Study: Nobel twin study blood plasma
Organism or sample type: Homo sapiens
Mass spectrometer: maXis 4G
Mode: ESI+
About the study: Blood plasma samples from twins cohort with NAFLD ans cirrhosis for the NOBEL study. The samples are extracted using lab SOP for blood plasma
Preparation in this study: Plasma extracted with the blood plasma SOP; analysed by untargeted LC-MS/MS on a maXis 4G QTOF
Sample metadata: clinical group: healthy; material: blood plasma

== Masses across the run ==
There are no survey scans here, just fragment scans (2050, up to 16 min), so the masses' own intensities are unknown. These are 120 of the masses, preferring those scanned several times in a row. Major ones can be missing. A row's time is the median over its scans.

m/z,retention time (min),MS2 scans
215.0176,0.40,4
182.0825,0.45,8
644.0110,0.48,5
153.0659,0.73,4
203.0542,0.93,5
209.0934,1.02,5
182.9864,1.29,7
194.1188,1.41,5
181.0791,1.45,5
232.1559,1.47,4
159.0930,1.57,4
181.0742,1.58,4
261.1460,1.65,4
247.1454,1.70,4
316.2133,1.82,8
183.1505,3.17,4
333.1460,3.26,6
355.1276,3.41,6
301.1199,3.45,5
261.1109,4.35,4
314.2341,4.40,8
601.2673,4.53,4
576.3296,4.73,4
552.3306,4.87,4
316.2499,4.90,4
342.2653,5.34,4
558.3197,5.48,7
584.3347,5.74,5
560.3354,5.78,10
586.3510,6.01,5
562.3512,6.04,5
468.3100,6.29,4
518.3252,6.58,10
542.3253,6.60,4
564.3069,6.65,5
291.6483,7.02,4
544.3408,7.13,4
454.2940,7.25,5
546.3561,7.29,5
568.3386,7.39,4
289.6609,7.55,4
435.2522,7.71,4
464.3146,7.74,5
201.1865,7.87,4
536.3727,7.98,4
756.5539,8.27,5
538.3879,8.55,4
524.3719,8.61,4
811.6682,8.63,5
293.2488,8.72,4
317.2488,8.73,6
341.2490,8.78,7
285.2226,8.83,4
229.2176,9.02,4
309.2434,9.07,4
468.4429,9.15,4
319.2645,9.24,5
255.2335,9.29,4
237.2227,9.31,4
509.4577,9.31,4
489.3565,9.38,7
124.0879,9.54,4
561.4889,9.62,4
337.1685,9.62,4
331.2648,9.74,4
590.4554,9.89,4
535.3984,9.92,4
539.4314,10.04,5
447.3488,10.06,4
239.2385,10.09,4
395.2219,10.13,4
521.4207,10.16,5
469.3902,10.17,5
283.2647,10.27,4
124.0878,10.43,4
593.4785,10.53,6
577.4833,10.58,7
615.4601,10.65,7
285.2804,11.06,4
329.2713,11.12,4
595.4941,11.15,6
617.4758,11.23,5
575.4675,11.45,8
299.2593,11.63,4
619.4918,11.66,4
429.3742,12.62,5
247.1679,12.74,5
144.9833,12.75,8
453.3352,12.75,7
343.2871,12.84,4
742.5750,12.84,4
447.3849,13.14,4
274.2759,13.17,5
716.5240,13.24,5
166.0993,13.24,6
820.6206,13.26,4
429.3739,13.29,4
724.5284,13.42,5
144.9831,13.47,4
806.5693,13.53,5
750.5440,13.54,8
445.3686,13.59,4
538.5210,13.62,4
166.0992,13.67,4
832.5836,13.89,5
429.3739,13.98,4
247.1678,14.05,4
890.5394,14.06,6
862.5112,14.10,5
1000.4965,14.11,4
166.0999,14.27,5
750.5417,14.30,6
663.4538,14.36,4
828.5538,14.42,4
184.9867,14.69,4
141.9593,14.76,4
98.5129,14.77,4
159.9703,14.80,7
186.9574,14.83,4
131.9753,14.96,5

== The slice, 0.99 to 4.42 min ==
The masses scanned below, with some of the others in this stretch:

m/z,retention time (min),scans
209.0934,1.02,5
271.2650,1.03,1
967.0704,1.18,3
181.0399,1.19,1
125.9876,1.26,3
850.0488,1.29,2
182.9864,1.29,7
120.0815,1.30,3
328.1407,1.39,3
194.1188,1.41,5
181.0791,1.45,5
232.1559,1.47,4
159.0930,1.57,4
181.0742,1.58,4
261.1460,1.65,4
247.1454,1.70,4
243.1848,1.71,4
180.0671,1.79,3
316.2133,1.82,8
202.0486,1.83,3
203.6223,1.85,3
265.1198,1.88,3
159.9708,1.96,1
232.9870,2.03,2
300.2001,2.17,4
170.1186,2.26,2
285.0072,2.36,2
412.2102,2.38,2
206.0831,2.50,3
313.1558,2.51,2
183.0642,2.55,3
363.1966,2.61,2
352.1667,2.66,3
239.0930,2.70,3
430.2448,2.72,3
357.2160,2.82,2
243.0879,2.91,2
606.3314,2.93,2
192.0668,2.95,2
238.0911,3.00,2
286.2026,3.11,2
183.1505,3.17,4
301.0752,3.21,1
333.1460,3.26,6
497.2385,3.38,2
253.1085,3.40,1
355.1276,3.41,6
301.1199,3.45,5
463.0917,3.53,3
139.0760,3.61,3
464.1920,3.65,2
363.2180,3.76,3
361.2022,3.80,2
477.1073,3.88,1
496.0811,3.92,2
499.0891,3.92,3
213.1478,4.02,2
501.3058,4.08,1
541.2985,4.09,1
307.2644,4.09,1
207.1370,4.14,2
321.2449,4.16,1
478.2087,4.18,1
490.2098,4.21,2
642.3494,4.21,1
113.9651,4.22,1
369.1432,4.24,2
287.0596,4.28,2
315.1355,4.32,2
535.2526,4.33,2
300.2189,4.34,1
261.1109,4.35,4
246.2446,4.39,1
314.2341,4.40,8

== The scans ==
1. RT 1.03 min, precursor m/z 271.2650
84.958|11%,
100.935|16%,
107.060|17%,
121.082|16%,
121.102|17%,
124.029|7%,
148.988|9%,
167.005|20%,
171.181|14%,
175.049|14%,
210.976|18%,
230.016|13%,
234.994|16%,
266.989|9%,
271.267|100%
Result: Tentative composition C17H35O2+. This scan alone may not settle the call. Some main peaks are unassigned, so the spectrum may be mixed.

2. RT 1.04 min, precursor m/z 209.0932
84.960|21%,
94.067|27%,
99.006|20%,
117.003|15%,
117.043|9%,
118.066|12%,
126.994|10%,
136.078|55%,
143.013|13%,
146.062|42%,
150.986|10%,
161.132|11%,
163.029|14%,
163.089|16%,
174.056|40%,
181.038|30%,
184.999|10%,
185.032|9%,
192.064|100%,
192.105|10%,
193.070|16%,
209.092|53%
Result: Ion formula C10H13N2O3+; adduct and structure open. This scan alone may not settle the call. Some main peaks are unassigned, so the spectrum may be mixed.

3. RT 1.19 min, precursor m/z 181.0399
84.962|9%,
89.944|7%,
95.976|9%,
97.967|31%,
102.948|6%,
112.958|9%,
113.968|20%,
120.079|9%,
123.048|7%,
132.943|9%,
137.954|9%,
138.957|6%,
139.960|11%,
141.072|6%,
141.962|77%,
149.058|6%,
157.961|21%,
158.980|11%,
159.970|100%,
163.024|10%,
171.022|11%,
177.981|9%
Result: Reads as inorganic or metal-containing ion. Confidence 0.80.

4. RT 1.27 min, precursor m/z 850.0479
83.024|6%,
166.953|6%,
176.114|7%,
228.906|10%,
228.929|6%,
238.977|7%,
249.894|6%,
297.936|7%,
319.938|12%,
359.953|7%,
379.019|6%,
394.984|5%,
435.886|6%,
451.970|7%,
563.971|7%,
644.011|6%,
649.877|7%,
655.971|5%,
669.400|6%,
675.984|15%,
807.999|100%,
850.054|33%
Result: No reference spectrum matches. Formula: undetermined. Losses from the precursor: C3H6 to 807.999. Small ions: 83.024 C3H3N2O+.

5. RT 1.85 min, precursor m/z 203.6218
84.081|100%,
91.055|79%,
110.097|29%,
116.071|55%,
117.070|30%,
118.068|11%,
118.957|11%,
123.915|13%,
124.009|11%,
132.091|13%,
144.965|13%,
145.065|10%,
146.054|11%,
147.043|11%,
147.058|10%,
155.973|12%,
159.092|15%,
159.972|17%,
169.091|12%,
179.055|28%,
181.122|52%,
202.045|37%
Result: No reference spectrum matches. Formula: undetermined.

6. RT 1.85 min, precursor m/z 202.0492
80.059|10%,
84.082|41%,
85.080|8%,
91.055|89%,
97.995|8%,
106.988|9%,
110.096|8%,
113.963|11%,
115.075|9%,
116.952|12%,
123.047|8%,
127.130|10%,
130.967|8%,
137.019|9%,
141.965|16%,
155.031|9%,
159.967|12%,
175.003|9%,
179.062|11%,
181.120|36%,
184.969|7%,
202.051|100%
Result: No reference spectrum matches. Formula: undetermined. Small ions: 91.055 C7H7+. Often a marker: 91.055 (benzyl or tropylium); isomers are possible.

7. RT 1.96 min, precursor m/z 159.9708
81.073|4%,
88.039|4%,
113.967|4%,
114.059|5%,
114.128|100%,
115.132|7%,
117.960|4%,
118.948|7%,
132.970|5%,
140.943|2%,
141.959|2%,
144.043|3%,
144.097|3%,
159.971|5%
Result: Tentative composition C4H2NO4S+. This scan alone may not settle the call. Some main peaks are unassigned, so the spectrum may be mixed.

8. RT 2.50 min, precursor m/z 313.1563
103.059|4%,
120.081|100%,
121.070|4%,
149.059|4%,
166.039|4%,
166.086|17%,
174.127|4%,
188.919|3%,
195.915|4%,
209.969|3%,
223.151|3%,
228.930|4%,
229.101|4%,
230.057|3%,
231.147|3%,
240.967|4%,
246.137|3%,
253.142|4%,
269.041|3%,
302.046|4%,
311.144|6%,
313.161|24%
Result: Likely formula C18H20N2O3 ([M+H]+, ion C18H21N2O3+). Confidence 1.00. Likely class: Carboxylic acids and derivatives.
Chance of each structure for C18H20N2O3 [M+H]+:
Phe-Phe, NC(Cc1ccccc1)C(=O)NC(Cc1ccccc1)C(=O)O (0.36)
Cc1ccc(NC(=O)NC(Cc2ccccc2)C(=O)O)cc1C (0.05)
not listed (0.59)
Assigned peaks:
m/z 120.081 C8H10N+ (loss of C10H11NO3)

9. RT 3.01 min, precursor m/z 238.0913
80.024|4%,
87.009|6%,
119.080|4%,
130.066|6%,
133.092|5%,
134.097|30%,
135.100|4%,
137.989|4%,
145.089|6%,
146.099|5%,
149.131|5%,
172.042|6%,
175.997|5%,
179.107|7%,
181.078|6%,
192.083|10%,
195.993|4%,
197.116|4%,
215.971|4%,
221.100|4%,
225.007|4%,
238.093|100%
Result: Ion formula C12H16NO2S+; adduct and structure open. This scan alone may not settle the call.

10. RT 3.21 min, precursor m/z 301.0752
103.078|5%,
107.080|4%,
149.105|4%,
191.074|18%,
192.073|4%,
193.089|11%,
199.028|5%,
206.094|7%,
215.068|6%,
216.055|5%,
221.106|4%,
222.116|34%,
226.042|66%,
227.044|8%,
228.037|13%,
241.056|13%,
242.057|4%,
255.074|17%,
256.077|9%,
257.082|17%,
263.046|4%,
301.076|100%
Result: Tentative composition C16H14ClN2O2+. Confidence 0.66.
Assigned peaks:
m/z 199.028 C8H8ClN2O2+ (loss of C8H6)
m/z 226.042 C14H9ClN+ (loss of C2H5NO2)
m/z 241.056 C14H10ClN2+ (loss of C2H4O2)
m/z 301.076 C16H14ClN2O2+ precursor

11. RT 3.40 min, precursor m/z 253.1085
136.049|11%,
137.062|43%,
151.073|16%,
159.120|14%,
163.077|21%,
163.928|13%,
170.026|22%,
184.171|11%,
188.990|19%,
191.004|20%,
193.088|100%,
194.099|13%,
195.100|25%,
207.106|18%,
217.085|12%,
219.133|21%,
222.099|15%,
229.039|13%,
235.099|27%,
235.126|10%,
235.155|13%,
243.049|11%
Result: Tentative composition C13H17O5+. Some main peaks are unassigned, so the spectrum may be mixed.

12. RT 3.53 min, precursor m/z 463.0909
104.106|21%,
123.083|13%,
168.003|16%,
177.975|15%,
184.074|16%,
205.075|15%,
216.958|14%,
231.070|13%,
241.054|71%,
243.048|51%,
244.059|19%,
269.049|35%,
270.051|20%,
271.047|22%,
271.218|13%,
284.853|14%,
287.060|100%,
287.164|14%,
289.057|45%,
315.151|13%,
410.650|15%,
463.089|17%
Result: Tentatively Oxazepam glucuronide, O=C1Nc2ccc(Cl)cc2C(c2ccccc2)=NC1OC1OC(C(=O)O)C(O)C(O)C1O or a related isomer (C21H19ClN2O8, [M+H]+).

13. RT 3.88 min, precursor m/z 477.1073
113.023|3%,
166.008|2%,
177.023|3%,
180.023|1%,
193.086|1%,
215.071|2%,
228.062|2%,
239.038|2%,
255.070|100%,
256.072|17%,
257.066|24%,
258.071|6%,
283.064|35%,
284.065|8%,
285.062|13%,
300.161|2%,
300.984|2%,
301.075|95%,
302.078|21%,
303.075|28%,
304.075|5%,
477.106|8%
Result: [M+H]+ of C22H21ClN2O8; probably CN1C(=O)C(OC2OC(C(=O)O)C(O)C(O)C2O)N=C(c2ccccc2)c2cc(Cl)ccc21 or a near isomer. Confidence 0.72. Likely class: Organooxygen compounds.
Assigned peaks:
m/z 255.070 C15H12ClN2+
m/z 257.066 C11H13O7+
m/z 285.062 C12H13O8+ (loss of C10H9ClN2)
m/z 301.075 C16H14ClN2O2+ (loss of C6H8O6)
m/z 303.075 C12H16ClN2O5+ (loss of C10H6O3)
m/z 304.075 C16H15ClNO3+ (loss of C6H7NO5)
m/z 477.106 C22H22ClN2O8+ precursor

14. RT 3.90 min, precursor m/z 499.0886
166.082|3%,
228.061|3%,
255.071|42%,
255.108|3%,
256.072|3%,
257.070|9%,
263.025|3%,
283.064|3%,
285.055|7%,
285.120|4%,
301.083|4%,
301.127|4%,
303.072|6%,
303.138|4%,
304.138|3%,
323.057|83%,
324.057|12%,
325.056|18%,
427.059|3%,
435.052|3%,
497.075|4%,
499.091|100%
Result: Appears at about the same time as scan 13, and the two masses fit one molecule, C22H21ClN2O8, as [M+H]+ there and [M+Na]+ here. Tentatively CN1C(=O)C(OC2OC(C(=O)O)C(O)C(O)C2O)N=C(c2ccccc2)c2cc(Cl)ccc21 or a related isomer (C22H21ClN2O8, [M+Na]+). Confidence 0.61.
Assigned peaks:
m/z 255.071 C15H12ClN2+
m/z 323.057 C16H13ClN2NaO2+ (loss of C6H8O6)
m/z 499.091 C22H21ClN2NaO8+ precursor

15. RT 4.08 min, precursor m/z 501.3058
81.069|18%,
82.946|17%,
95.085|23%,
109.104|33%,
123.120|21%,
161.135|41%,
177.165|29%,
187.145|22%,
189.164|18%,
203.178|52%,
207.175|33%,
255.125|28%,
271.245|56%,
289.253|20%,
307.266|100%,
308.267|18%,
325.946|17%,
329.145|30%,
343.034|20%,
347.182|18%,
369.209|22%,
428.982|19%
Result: Tentative composition C26H45O9+.

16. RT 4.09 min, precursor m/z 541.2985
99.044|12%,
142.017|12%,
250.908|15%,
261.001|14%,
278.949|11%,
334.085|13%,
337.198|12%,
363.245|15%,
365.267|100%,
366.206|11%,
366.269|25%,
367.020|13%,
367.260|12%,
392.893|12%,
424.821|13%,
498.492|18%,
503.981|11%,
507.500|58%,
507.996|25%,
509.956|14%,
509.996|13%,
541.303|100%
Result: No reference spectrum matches. Formula: undetermined. Losses from the precursor: C6H8O6 to 365.267.

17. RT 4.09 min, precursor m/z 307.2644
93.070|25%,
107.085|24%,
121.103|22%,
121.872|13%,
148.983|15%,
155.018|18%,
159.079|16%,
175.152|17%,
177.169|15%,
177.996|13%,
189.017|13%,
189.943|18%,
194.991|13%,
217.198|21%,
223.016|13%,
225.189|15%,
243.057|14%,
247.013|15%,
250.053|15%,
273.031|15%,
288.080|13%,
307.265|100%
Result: Ion formula C20H35O2+; adduct and structure open. Some main peaks are unassigned, so the spectrum may be mixed.

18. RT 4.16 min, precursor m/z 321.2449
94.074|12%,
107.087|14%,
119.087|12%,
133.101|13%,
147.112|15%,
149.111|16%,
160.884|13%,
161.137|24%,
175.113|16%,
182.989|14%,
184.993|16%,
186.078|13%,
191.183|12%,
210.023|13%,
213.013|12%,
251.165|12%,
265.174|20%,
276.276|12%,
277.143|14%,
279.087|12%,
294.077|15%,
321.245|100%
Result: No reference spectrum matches. Formula: undetermined. Small ions: 119.087 C9H11+, 107.087 C8H11+.

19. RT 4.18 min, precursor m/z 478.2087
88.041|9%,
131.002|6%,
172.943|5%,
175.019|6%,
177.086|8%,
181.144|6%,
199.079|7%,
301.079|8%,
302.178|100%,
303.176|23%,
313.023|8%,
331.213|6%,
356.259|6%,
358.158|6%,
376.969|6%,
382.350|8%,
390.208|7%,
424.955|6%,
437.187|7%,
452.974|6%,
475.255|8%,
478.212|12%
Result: Tentative composition C24H32NO9+. This scan alone may not settle the call. Confidence 0.78.
Assigned peaks:
m/z 88.041 C3H6NO2+
m/z 302.178 C18H24NO3+ (loss of C6H8O6)
m/z 303.176 C22H23O+
m/z 478.212 C24H32NO9+ precursor

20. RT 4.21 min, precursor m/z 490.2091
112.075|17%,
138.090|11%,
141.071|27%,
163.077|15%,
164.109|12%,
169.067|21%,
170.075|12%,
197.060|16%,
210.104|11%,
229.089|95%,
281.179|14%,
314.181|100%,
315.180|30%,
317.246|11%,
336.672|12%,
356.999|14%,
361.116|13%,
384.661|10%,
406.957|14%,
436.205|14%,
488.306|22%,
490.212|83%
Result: Tentative composition C25H32NO9+. This scan alone may not settle the call.

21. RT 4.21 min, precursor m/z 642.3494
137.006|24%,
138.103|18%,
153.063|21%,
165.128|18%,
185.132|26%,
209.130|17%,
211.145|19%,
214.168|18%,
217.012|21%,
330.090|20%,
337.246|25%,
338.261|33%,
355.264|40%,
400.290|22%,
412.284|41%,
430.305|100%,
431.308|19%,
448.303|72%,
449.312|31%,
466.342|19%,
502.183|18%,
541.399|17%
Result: Tentative composition C32H52NO12+. Confidence 0.56. Likely class: Steroids and steroid derivatives.
Chance of each structure for C32H51NO12 [M+H]+:
CC(CCC(=O)NCC(=O)O)C1CCC2C3C(O)CC4CC(OC5OC(C(=O)O)C(O)C(O)C5O)CCC4(C)C3CC(O)C12C (0.22)
CC(CCC(=O)NCC(=O)O)C1CCC2C3CCC4CC(OC5OC(C(=O)O)C(O)C(O)C5O)CC(O)C4(C)C3CC(O)C12C (0.05)
not listed (0.73)
Assigned peaks:
m/z 165.128 C11H17O+
m/z 355.264 C24H35O2+
m/z 400.290 C25H38NO3+
m/z 449.312 C23H45O8+ (loss of C9H7NO4)

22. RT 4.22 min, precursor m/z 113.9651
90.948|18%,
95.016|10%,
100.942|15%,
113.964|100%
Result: Likely iron adduct ion: FeC2H4NO+. This scan alone may not settle the call. Confidence 0.93.

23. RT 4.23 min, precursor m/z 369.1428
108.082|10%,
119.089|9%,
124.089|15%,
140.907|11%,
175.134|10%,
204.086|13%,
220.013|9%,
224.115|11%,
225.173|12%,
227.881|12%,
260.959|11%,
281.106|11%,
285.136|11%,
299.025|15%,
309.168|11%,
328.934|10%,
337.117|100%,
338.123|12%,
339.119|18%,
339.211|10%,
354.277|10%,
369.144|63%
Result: Likely formula C18H22N2O5 ([M+Na]+, ion C18H22N2NaO5+). This ion alone may not settle the call. Confidence 0.72.
Assigned peaks:
m/z 108.082 C7H10N+
m/z 204.086 C6H15NNaO5+ (loss of C12H7N)
m/z 337.117 C17H18N2NaO4+ (loss of CH4O)
m/z 369.144 C18H22N2NaO5+ precursor

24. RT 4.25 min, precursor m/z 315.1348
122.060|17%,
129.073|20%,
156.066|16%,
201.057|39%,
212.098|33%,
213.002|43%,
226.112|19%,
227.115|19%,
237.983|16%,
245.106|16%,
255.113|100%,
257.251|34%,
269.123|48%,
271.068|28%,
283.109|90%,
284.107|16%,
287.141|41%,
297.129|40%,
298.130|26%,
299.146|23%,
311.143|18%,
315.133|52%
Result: Likely formula C17H18N2O4 ([M+H]+, ion C17H19N2O4+).

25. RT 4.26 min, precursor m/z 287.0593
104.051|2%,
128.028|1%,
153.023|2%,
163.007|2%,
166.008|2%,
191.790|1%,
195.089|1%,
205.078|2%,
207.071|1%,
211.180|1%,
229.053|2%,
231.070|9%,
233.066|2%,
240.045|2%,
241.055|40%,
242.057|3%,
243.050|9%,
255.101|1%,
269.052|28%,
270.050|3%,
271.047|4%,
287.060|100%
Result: Ion formula C15H12ClN2O2+; adduct and structure open. Confidence 1.00. Likely class: Benzodiazepines.
Assigned peaks:
m/z 153.023 C7H6ClN2+ (loss of C8H6O2)
m/z 163.007 C8H4ClN2+ (loss of C7H8O2)
m/z 205.078 C14H9N2+ (loss of CH3ClO2)
m/z 229.053 C13H10ClN2+ (loss of C2H2O2)
m/z 231.070 C13H12ClN2+ (loss of C2O2)
m/z 241.055 C14H10ClN2+ (loss of CH2O2)
m/z 287.060 C15H12ClN2O2+ precursor

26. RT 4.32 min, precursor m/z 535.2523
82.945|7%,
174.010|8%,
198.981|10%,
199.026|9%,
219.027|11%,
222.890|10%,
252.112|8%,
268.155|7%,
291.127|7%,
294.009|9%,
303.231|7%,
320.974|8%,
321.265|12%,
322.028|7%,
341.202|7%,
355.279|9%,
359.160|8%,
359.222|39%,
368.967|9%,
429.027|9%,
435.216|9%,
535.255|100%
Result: Tentative composition C26H40NaO10+.

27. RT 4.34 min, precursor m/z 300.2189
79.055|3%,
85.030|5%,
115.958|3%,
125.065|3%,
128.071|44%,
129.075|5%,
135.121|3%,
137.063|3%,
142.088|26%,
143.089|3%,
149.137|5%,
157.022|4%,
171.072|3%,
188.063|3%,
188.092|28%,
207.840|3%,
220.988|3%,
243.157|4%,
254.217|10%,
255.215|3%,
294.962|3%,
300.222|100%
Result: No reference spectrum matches. Candidate ion formulas, none certain: C16H30NO4+, score 0.83. If right, neutral C16H29NO4, [M+H]+. Assuming C16H30NO4+: fragments: 188.092 C8H14NO4+, 142.088 C7H12NO2+, 128.071 C6H10NO2+, 85.030 C4H5O2+, 79.055 C6H7+.

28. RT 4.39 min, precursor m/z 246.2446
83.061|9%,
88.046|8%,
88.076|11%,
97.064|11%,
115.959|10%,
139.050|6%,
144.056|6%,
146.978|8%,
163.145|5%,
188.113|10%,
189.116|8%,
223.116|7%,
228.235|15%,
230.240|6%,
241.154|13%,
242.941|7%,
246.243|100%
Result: Ion formula C14H32NO2+; adduct and structure open. This scan alone may not settle the call.

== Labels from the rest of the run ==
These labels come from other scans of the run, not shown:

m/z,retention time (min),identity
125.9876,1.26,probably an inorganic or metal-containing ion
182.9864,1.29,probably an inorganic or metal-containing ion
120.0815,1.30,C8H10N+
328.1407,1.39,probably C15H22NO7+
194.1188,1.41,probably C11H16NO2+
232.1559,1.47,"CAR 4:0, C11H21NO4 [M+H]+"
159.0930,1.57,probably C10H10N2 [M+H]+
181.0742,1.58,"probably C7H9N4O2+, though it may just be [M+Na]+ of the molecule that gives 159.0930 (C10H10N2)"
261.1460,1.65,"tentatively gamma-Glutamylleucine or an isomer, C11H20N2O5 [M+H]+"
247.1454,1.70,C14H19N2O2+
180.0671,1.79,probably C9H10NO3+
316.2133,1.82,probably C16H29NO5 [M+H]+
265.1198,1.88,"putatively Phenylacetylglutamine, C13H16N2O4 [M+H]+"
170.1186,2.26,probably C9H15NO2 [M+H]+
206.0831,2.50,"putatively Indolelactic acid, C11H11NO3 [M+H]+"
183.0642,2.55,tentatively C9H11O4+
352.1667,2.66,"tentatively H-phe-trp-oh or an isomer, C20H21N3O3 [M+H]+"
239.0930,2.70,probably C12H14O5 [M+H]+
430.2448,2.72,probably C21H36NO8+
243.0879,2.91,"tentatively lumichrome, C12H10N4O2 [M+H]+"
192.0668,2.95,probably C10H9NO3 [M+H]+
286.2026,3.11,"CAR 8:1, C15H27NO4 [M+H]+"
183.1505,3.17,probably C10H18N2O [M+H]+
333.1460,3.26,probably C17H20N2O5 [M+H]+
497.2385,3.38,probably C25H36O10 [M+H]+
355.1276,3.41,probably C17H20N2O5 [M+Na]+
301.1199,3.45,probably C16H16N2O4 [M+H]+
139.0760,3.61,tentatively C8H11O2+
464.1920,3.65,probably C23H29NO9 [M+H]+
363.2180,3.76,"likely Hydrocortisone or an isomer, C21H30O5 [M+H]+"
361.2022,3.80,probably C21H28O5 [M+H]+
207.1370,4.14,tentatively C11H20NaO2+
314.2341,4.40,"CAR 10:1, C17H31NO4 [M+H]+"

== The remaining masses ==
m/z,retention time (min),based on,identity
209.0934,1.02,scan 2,probably C10H13N2O3+ (the spectrum may be mixed)
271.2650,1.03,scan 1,tentatively C17H35O2+ (the spectrum may be mixed)
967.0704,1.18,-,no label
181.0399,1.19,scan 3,probably an inorganic or metal-containing ion
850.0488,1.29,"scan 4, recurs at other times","no label (perhaps background, or a peak's tail)"
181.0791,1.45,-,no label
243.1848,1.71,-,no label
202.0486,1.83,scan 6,no label
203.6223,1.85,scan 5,no label
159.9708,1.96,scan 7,tentatively C4H2NO4S+ (the spectrum may be mixed)
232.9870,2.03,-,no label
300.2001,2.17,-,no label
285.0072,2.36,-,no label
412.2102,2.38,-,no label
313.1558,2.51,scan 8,probably C18H20N2O3 [M+H]+
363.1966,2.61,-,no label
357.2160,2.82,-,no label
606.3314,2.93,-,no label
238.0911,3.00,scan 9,probably C12H16NO2S+
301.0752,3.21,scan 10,tentatively C16H14ClN2O2+
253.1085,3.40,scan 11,tentatively C13H17O5+ (the spectrum may be mixed)
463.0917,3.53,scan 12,"tentatively Oxazepam glucuronide or an isomer, C21H19ClN2O8 [M+H]+"
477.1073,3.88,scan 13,"likely CN1C(=O)C(OC2OC(C(=O)O)C(O)C(O)C2O)N=C(c2ccccc2)c2cc(Cl)ccc21 or an isomer, C22H21ClN2O8 [M+H]+"
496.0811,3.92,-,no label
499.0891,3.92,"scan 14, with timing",probably [M+Na]+ of the molecule that gives 477.1073 (C22H21ClN2O8)
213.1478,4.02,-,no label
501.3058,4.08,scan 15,tentatively C26H45O9+
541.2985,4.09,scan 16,no label
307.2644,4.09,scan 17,probably C20H35O2+ (the spectrum may be mixed)
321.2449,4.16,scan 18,no label
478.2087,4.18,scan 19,tentatively C24H32NO9+
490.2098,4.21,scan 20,tentatively C25H32NO9+
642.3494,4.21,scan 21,tentatively C32H52NO12+
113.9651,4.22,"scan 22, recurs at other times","probably an iron adduct ion (perhaps background, or a peak's tail)"
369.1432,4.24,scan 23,probably C18H22N2O5 [M+Na]+
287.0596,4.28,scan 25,C15H12ClN2O2+
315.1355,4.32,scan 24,probably C17H18N2O4 [M+H]+
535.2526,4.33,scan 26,tentatively C26H40NaO10+
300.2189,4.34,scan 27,no label
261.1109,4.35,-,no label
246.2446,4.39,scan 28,probably C14H32NO2+

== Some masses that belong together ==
- At 3.88 min, 2 masses probably come from one molecule, likely CN1C(=O)C(OC2OC(C(=O)O)C(O)C(O)C2O)N=C(c2ccccc2)c2cc(Cl)ccc21 or an isomer (C22H21ClN2O8): 477.1073 [M+H]+ and 499.0891 [M+Na]+.